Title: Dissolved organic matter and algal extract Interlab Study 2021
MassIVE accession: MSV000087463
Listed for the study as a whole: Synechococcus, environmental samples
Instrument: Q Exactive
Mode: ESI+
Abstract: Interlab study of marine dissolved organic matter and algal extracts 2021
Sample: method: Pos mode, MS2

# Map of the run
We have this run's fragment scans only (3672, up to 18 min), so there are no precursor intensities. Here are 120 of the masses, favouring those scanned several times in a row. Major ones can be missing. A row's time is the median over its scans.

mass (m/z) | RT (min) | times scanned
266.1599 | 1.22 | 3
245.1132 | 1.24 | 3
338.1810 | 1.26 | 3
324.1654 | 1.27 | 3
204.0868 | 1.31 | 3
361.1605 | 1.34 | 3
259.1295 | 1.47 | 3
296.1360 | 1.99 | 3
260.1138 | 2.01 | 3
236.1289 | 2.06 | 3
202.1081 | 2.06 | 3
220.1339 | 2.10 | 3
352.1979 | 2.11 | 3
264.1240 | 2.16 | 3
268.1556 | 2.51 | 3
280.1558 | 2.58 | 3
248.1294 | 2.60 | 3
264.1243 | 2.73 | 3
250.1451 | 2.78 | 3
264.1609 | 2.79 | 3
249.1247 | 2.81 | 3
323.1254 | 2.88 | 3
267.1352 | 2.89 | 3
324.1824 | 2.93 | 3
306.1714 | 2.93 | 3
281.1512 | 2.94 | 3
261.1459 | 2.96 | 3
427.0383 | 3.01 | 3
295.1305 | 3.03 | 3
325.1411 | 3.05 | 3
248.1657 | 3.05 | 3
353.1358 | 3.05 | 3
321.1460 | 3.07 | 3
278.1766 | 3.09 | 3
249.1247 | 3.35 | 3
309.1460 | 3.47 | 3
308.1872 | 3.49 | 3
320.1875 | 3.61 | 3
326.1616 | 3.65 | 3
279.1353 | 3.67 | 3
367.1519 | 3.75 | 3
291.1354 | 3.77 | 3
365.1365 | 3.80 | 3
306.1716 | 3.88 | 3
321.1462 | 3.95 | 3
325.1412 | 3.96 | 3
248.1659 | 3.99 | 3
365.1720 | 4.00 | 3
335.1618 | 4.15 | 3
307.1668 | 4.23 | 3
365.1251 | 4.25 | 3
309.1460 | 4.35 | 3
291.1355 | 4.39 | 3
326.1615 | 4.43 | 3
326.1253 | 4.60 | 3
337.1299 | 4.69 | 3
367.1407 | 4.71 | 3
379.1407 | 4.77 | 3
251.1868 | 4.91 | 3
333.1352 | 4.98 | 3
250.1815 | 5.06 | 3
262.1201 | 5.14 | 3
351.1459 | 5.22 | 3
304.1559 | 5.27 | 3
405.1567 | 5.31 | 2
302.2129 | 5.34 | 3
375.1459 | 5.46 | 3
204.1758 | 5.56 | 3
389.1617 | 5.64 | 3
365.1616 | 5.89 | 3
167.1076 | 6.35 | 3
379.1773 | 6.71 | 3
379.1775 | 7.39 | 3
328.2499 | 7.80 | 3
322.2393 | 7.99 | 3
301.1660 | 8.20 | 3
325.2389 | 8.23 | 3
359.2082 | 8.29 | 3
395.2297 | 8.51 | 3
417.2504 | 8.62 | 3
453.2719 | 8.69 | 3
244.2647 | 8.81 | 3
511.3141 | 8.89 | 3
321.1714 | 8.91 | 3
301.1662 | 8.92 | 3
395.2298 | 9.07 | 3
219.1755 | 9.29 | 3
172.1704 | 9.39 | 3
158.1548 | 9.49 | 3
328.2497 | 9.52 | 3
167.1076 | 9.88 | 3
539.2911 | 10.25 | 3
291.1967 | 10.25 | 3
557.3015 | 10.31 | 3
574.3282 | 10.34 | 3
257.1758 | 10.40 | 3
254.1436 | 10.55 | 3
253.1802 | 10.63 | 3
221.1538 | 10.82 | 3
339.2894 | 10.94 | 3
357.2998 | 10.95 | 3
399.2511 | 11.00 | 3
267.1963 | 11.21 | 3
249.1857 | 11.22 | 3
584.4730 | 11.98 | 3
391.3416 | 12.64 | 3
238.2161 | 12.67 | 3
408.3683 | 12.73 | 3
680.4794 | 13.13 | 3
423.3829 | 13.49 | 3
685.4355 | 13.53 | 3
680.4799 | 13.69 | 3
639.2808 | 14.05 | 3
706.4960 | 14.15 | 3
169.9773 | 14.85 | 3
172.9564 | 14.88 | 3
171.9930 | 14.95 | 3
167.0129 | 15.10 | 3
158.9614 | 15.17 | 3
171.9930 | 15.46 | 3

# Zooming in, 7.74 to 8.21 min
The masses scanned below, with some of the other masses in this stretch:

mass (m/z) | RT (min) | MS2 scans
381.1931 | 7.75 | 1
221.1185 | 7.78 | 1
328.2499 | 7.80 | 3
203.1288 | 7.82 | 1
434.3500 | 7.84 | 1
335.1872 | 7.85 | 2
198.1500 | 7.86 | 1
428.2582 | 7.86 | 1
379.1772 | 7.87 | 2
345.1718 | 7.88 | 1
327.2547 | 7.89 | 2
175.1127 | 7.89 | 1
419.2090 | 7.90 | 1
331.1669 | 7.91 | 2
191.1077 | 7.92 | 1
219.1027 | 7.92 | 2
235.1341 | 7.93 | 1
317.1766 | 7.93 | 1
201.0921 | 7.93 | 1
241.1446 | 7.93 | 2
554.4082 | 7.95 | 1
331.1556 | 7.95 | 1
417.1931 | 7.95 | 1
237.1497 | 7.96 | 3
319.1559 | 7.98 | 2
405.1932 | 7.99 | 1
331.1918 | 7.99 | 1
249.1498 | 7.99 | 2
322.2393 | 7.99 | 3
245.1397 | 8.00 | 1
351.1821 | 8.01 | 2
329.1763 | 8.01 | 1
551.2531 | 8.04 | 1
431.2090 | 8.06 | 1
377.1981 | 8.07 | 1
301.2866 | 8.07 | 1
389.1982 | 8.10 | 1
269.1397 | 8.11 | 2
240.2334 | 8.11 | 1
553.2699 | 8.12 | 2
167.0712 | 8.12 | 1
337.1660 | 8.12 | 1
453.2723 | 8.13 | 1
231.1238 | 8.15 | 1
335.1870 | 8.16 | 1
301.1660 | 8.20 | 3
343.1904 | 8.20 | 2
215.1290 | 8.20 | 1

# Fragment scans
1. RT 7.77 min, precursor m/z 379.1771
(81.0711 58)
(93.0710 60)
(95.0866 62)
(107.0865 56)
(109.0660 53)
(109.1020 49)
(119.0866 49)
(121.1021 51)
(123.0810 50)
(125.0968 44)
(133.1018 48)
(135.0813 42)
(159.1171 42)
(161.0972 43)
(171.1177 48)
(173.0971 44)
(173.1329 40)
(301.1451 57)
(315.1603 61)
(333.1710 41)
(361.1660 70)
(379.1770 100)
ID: Losses from the precursor: H2O to 361.1660, CH2O2 to 333.1710, CH2O2 + H2O to 315.1603. Assigned ions: 361.1660 C20H25O6+, 315.1603 C19H23O4+, 95.0866 C7H11+, 93.0710 C7H9+. Likely formula C20H26O7 ([M+H]+, ion C20H27O7+).

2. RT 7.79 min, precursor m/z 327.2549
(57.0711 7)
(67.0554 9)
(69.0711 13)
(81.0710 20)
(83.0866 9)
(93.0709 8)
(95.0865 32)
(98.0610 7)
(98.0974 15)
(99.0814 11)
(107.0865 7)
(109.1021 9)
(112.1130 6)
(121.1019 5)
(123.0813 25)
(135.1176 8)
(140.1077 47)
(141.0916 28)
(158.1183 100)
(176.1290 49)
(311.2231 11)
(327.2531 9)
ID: Peaks explained: 141.0916 C8H13O2+, 95.0865 C7H11+, 81.0710 C6H9+, 69.0711 C5H9+. The ion is C19H35O4+. Some main peaks are unassigned, so the spectrum may be mixed.

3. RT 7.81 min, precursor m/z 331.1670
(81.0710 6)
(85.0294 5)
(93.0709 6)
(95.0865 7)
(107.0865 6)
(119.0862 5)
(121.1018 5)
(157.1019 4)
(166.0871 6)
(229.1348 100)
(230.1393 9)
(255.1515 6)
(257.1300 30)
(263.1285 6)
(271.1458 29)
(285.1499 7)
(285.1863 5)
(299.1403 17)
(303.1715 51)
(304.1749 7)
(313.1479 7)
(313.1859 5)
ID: Losses from the precursor: CO to 303.1715, CH4O to 299.1403, C2H4O2 to 271.1458. Assigned product ions: 303.1715 C17H23N2O3+, 229.1348 C14H17N2O+. Likely formula C18H22N2O4 ([M+H]+, ion C18H23N2O4+).
Ranked candidates for C18H22N2O4 [M+H]+:
  CCC1=C(C)C(=O)NC1=Cc1[nH]c(C=O)c(CCC(=O)OC)c1C, p=21%
  CCC1=C(C)C(=Cc2[nH]c(C=O)c(CCC(=O)OC)c2C)NC1=O, p=11%
  other, p=68%

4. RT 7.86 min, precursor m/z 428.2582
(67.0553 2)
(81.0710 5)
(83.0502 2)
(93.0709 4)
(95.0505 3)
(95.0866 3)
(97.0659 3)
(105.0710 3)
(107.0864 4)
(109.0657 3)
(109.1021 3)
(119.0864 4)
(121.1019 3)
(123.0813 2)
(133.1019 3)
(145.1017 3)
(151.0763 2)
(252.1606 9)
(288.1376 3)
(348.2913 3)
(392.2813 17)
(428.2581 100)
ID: Losses from the precursor: HCl to 392.2813, HPO3 to 348.2913. Small ions: 119.0864 C9H11+, 109.0657 C7H9O+, 107.0864 C8H11+, 93.0709 C7H9+, 81.0710 C6H9+. No confident formula. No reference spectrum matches.

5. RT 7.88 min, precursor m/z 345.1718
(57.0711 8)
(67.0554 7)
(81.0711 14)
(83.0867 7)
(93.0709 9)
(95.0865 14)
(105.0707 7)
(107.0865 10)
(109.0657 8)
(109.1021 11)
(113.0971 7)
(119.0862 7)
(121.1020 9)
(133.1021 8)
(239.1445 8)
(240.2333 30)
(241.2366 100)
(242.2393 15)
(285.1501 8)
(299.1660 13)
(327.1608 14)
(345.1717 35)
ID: Losses from the precursor: H2O to 327.1608, CH2O2 to 299.1660. Likely formula C20H24O5 ([M+H]+, ion C20H25O5+).

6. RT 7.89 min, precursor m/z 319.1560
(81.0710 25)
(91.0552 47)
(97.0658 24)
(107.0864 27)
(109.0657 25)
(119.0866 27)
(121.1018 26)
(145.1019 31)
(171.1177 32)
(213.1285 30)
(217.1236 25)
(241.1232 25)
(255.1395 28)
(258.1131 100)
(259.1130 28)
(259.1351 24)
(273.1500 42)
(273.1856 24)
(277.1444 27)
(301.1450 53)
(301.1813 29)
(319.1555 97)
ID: Losses from the precursor: H2O to 301.1450, C2H2O to 277.1444, CH2O2 to 273.1500, CH2O2 + H2O to 255.1395. Assigned product ions: 301.1450 C18H21O4+, 273.1500 C17H21O3+, 171.1177 C13H15+, 91.0552 C7H7+. Likely formula C18H22O5 ([M+H]+, ion C18H23O5+).

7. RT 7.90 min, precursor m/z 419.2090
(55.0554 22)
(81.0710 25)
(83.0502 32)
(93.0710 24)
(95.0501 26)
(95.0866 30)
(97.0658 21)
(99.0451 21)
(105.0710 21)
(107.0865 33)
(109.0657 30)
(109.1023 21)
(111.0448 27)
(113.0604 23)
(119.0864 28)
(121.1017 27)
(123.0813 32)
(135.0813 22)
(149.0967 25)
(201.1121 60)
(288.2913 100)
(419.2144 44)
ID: Assigned product ions: 201.1121 C10H17O4+, 107.0865 C8H11+, 83.0502 C5H7O+. Likely formula C23H30O7 ([M+H]+, ion C23H31O7+).

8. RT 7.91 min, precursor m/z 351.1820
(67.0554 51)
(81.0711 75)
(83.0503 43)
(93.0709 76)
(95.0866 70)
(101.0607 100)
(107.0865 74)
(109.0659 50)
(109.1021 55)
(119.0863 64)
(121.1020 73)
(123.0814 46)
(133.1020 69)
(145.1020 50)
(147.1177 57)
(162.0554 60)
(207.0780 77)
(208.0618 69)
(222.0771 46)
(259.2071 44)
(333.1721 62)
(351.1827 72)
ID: Losses from the precursor: H2O to 333.1721. Fragment formulas: 101.0607 C5H9O2+, 93.0709 C7H9+, 81.0711 C6H9+. Tentative composition C19H27O6+.

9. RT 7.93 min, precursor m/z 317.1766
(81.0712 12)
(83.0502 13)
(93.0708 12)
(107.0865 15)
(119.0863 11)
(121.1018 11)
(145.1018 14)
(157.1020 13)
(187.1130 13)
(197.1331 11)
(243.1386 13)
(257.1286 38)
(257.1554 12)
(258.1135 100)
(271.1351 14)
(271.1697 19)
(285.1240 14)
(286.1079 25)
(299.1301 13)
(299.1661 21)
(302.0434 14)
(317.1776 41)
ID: Losses from the precursor: H2O to 299.1661, C2H6O to 271.1351, C2H4O2 to 257.1554. Fragments: 299.1661 C19H23O3+, 271.1697 C18H23O2+, 271.1351 C17H19O3+, 157.1020 C12H13+, 145.1018 C11H13+, 107.0865 C8H11+. Tentative composition C19H25O4+.

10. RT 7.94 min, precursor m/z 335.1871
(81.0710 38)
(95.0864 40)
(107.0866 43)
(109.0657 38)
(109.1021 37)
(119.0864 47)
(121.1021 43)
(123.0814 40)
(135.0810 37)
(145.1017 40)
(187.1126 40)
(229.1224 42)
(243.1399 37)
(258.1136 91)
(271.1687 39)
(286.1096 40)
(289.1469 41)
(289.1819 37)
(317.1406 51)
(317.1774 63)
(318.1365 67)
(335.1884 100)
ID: Losses from the precursor: H2O to 317.1774, CH2O2 to 289.1819. Fragment formulas: 317.1774 C19H25O4+, 119.0864 C9H11+, 107.0866 C8H11+. The ion is C19H27O5+.

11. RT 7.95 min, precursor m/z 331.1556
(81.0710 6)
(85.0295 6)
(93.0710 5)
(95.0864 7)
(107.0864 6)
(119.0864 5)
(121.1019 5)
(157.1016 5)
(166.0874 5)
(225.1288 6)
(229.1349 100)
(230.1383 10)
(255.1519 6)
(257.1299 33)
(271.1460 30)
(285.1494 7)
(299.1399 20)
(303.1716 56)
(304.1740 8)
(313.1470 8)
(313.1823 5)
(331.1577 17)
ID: The ion is C19H23O5+. A better scan would help confirm this. Some main peaks are unassigned, so the spectrum may be mixed.

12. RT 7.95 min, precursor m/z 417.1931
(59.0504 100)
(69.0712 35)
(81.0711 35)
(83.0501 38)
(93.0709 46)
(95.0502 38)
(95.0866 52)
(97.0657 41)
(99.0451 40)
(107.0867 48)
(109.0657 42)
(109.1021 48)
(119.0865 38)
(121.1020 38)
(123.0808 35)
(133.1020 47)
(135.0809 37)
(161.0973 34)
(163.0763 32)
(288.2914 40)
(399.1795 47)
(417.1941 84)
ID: Assigned product ions: 107.0867 C8H11+, 95.0866 C7H11+, 59.0504 C3H7O+. Likely formula C23H28O7 ([M+H]+, ion C23H29O7+).

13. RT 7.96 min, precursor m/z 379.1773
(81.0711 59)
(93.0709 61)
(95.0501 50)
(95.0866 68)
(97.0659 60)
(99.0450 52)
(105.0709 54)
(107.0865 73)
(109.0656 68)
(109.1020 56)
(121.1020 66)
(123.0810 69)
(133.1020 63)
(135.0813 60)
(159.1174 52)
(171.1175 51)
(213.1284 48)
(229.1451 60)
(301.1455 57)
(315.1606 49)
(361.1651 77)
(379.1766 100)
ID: Losses from the precursor: CH2O2 + H2O to 315.1606. Fragment formulas: 361.1651 C20H25O6+, 109.0656 C7H9O+, 107.0865 C8H11+, 97.0659 C6H9O+, 95.0866 C7H11+, 93.0709 C7H9+. Likely formula C20H26O7 ([M+H]+, ion C20H27O7+).
Ranked candidates for C20H26O7 [M+H]+:
  Chaparrinone, CC1=CC(=O)C(O)C2(C)C1CC1OC(=O)CC3C(C)C(O)C4(O)OCC13C42, p=19%
  COC1=C(CO)C2CC(=O)OC3CC4CCC(O)C(=O)C4(C)C(C1=O)C32C, p=4%
  COC1=C(C)C2(O)CC(=O)OC3CC4CCC(O)C(=O)C4(C)C(C1=O)C32C, p=3%
  other, p=74%

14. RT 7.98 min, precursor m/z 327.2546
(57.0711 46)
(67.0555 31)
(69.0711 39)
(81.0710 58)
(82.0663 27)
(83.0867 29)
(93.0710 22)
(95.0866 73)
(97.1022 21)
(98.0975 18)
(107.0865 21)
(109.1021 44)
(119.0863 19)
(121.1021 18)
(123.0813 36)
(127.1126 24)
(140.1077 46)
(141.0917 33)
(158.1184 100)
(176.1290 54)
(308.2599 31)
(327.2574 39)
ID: Fragments: 95.0866 C7H11+, 81.0710 C6H9+, 57.0711 C4H9+. The ion is C19H35O4+.

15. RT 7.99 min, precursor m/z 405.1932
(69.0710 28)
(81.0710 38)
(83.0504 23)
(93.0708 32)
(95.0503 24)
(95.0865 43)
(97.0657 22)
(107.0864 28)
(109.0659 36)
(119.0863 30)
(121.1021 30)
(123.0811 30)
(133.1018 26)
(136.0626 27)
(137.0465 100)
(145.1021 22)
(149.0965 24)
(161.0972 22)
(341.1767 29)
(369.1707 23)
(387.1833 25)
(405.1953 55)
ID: Losses from the precursor: H2O to 387.1833, 2 H2O to 369.1707, CH2O2 + H2O to 341.1767. Peaks explained: 109.0659 C7H9O+, 95.0865 C7H11+, 81.0710 C6H9+. Likely formula C22H28O7 ([M+H]+, ion C22H29O7+).

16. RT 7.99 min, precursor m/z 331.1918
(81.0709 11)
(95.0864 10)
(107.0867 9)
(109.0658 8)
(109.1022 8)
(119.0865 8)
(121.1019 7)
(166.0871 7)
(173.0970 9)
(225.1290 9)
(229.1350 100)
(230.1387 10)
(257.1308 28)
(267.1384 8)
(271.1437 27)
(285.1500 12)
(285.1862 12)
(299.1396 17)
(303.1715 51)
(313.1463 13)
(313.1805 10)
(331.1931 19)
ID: Losses from the precursor: CH2O2 to 285.1862, C2H6O to 285.1500. Fragment formulas: 285.1862 C19H25O2+, 285.1500 C18H21O3+. Tentative composition C20H27O4+.

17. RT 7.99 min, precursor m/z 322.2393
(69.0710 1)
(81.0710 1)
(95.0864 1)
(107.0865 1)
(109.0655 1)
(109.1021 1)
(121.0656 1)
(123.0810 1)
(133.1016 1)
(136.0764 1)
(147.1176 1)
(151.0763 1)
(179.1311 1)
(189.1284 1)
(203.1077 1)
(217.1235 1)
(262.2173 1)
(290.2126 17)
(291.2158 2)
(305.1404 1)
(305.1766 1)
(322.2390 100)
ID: Losses from the precursor: CH4O to 290.2126. Fragments: 290.2126 C18H28NO2+, 262.2173 C17H28NO+. Likely formula C19H31NO3 ([M+H]+, ion C19H32NO3+).

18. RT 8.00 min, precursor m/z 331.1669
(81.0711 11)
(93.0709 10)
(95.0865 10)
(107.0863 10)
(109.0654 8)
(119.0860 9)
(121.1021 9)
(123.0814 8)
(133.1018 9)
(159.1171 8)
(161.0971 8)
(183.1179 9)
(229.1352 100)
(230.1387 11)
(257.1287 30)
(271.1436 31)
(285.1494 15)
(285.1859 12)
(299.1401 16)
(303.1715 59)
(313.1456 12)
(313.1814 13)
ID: Losses from the precursor: CO to 303.1715, CH4O to 299.1401. Assigned product ions: 303.1715 C17H23N2O3+, 257.1287 C15H17N2O2+, 229.1352 C14H17N2O+. Likely formula C18H22N2O4 ([M+H]+, ion C18H23N2O4+).
Ranked candidates for C18H22N2O4 [M+H]+:
  CCC1=C(C)C(=O)NC1=Cc1[nH]c(C=O)c(CCC(=O)OC)c1C, p=22%
  CCC1=C(C)C(=Cc2[nH]c(C=O)c(CCC(=O)OC)c2C)NC1=O, p=11%
  other, p=67%

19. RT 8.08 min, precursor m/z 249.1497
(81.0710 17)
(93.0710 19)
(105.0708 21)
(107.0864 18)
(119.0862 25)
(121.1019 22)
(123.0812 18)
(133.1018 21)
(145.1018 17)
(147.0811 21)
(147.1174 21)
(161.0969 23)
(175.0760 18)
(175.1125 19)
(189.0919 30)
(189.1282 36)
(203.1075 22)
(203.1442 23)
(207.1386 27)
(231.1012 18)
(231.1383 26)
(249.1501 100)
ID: Fragment formulas: 231.1383 C15H19O2+, 207.1386 C13H19O2+, 189.1282 C13H17O+, 189.0919 C12H13O2+. The ion is C15H21O3+.

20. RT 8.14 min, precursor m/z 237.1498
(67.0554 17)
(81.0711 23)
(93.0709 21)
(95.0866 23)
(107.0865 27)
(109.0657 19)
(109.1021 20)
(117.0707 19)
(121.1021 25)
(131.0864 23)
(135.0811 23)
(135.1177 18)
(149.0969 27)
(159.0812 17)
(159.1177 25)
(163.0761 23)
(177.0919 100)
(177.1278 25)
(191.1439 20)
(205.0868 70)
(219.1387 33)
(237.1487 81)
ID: Losses from the precursor: H2O to 219.1387, CH2O2 to 191.1439, C2H4O2 to 177.1278. Fragment formulas: 219.1387 C14H19O2+, 177.1278 C12H17O+, 177.0919 C11H13O2+, 159.1177 C12H15+, 149.0969 C10H13O+, 107.0865 C8H11+. Likely formula C14H20O3 ([M+H]+, ion C14H21O3+).
Ranked candidates for C14H20O3 [M+H]+:
  CC(=O)C=C(C)C12OOC(C=C1C)CC2(C)C, p=17%
  foedanolide, CCCCC1C(=O)C(C)=C(C)C12CCC(=O)O2, p=4%
  other, p=79%

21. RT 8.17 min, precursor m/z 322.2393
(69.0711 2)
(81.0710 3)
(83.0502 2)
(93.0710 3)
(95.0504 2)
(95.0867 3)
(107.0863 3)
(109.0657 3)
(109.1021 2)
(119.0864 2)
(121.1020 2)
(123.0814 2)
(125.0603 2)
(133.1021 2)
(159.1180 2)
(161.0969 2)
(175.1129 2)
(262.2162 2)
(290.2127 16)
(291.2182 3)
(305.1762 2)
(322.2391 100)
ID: Losses from the precursor: CH4O to 290.2127. Assigned product ions: 290.2127 C18H28NO2+, 109.0657 C7H9O+, 107.0863 C8H11+, 95.0867 C7H11+, 93.0710 C7H9+, 81.0710 C6H9+. Likely formula C19H31NO3 ([M+H]+, ion C19H32NO3+).

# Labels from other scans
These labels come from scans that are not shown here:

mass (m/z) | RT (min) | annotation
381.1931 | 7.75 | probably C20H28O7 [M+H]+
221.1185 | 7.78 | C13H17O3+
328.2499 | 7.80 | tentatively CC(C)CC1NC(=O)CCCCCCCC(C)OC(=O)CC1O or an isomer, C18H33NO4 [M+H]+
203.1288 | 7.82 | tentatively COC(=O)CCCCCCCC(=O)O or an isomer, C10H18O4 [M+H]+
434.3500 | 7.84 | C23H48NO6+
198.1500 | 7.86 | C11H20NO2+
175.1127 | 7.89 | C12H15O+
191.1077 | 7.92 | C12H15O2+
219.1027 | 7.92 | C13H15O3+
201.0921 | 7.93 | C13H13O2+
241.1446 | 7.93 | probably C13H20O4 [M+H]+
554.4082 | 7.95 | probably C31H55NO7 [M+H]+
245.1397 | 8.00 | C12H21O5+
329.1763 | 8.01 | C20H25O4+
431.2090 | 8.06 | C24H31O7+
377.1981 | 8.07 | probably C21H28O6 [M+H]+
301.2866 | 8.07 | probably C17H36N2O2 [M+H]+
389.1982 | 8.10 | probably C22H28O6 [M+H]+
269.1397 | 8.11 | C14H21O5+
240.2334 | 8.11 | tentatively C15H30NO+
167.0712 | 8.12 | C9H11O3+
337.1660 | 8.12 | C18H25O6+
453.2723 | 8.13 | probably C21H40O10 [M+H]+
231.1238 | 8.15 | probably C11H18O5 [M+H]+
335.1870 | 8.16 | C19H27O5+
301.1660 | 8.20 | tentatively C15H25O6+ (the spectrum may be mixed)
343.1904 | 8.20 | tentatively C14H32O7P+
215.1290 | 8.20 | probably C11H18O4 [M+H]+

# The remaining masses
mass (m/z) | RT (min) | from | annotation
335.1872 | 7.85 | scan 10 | C19H27O5+
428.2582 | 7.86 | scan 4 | unknown
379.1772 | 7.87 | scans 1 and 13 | probably C20H26O7 [M+H]+
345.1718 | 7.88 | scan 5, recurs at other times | probably C20H24O5 [M+H]+ (perhaps background, or a peak's tail)
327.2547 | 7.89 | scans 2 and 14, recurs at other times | probably C19H35O4+ (the spectrum may be mixed) (perhaps background, or a peak's tail)
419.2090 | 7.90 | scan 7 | probably C23H30O7 [M+H]+
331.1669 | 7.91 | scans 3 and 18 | probably C18H22N2O4 [M+H]+
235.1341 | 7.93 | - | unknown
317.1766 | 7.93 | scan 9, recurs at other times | tentatively C19H25O4+ (perhaps background, or a peak's tail)
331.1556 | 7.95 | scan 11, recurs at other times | probably C19H23O5+ (the spectrum may be mixed) (perhaps background, or a peak's tail)
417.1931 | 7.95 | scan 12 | probably C23H28O7 [M+H]+
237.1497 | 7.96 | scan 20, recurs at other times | probably C14H20O3 [M+H]+ (perhaps background, or a peak's tail)
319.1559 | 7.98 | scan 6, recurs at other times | probably C18H22O5 [M+H]+ (perhaps background, or a peak's tail)
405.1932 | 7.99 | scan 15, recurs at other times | probably C22H28O7 [M+H]+ (perhaps background, or a peak's tail)
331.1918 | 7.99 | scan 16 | tentatively C20H27O4+
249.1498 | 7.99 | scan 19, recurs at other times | C15H21O3+ (perhaps background, or a peak's tail)
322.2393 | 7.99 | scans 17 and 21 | probably C19H31NO3 [M+H]+
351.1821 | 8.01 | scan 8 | tentatively C19H27O6+
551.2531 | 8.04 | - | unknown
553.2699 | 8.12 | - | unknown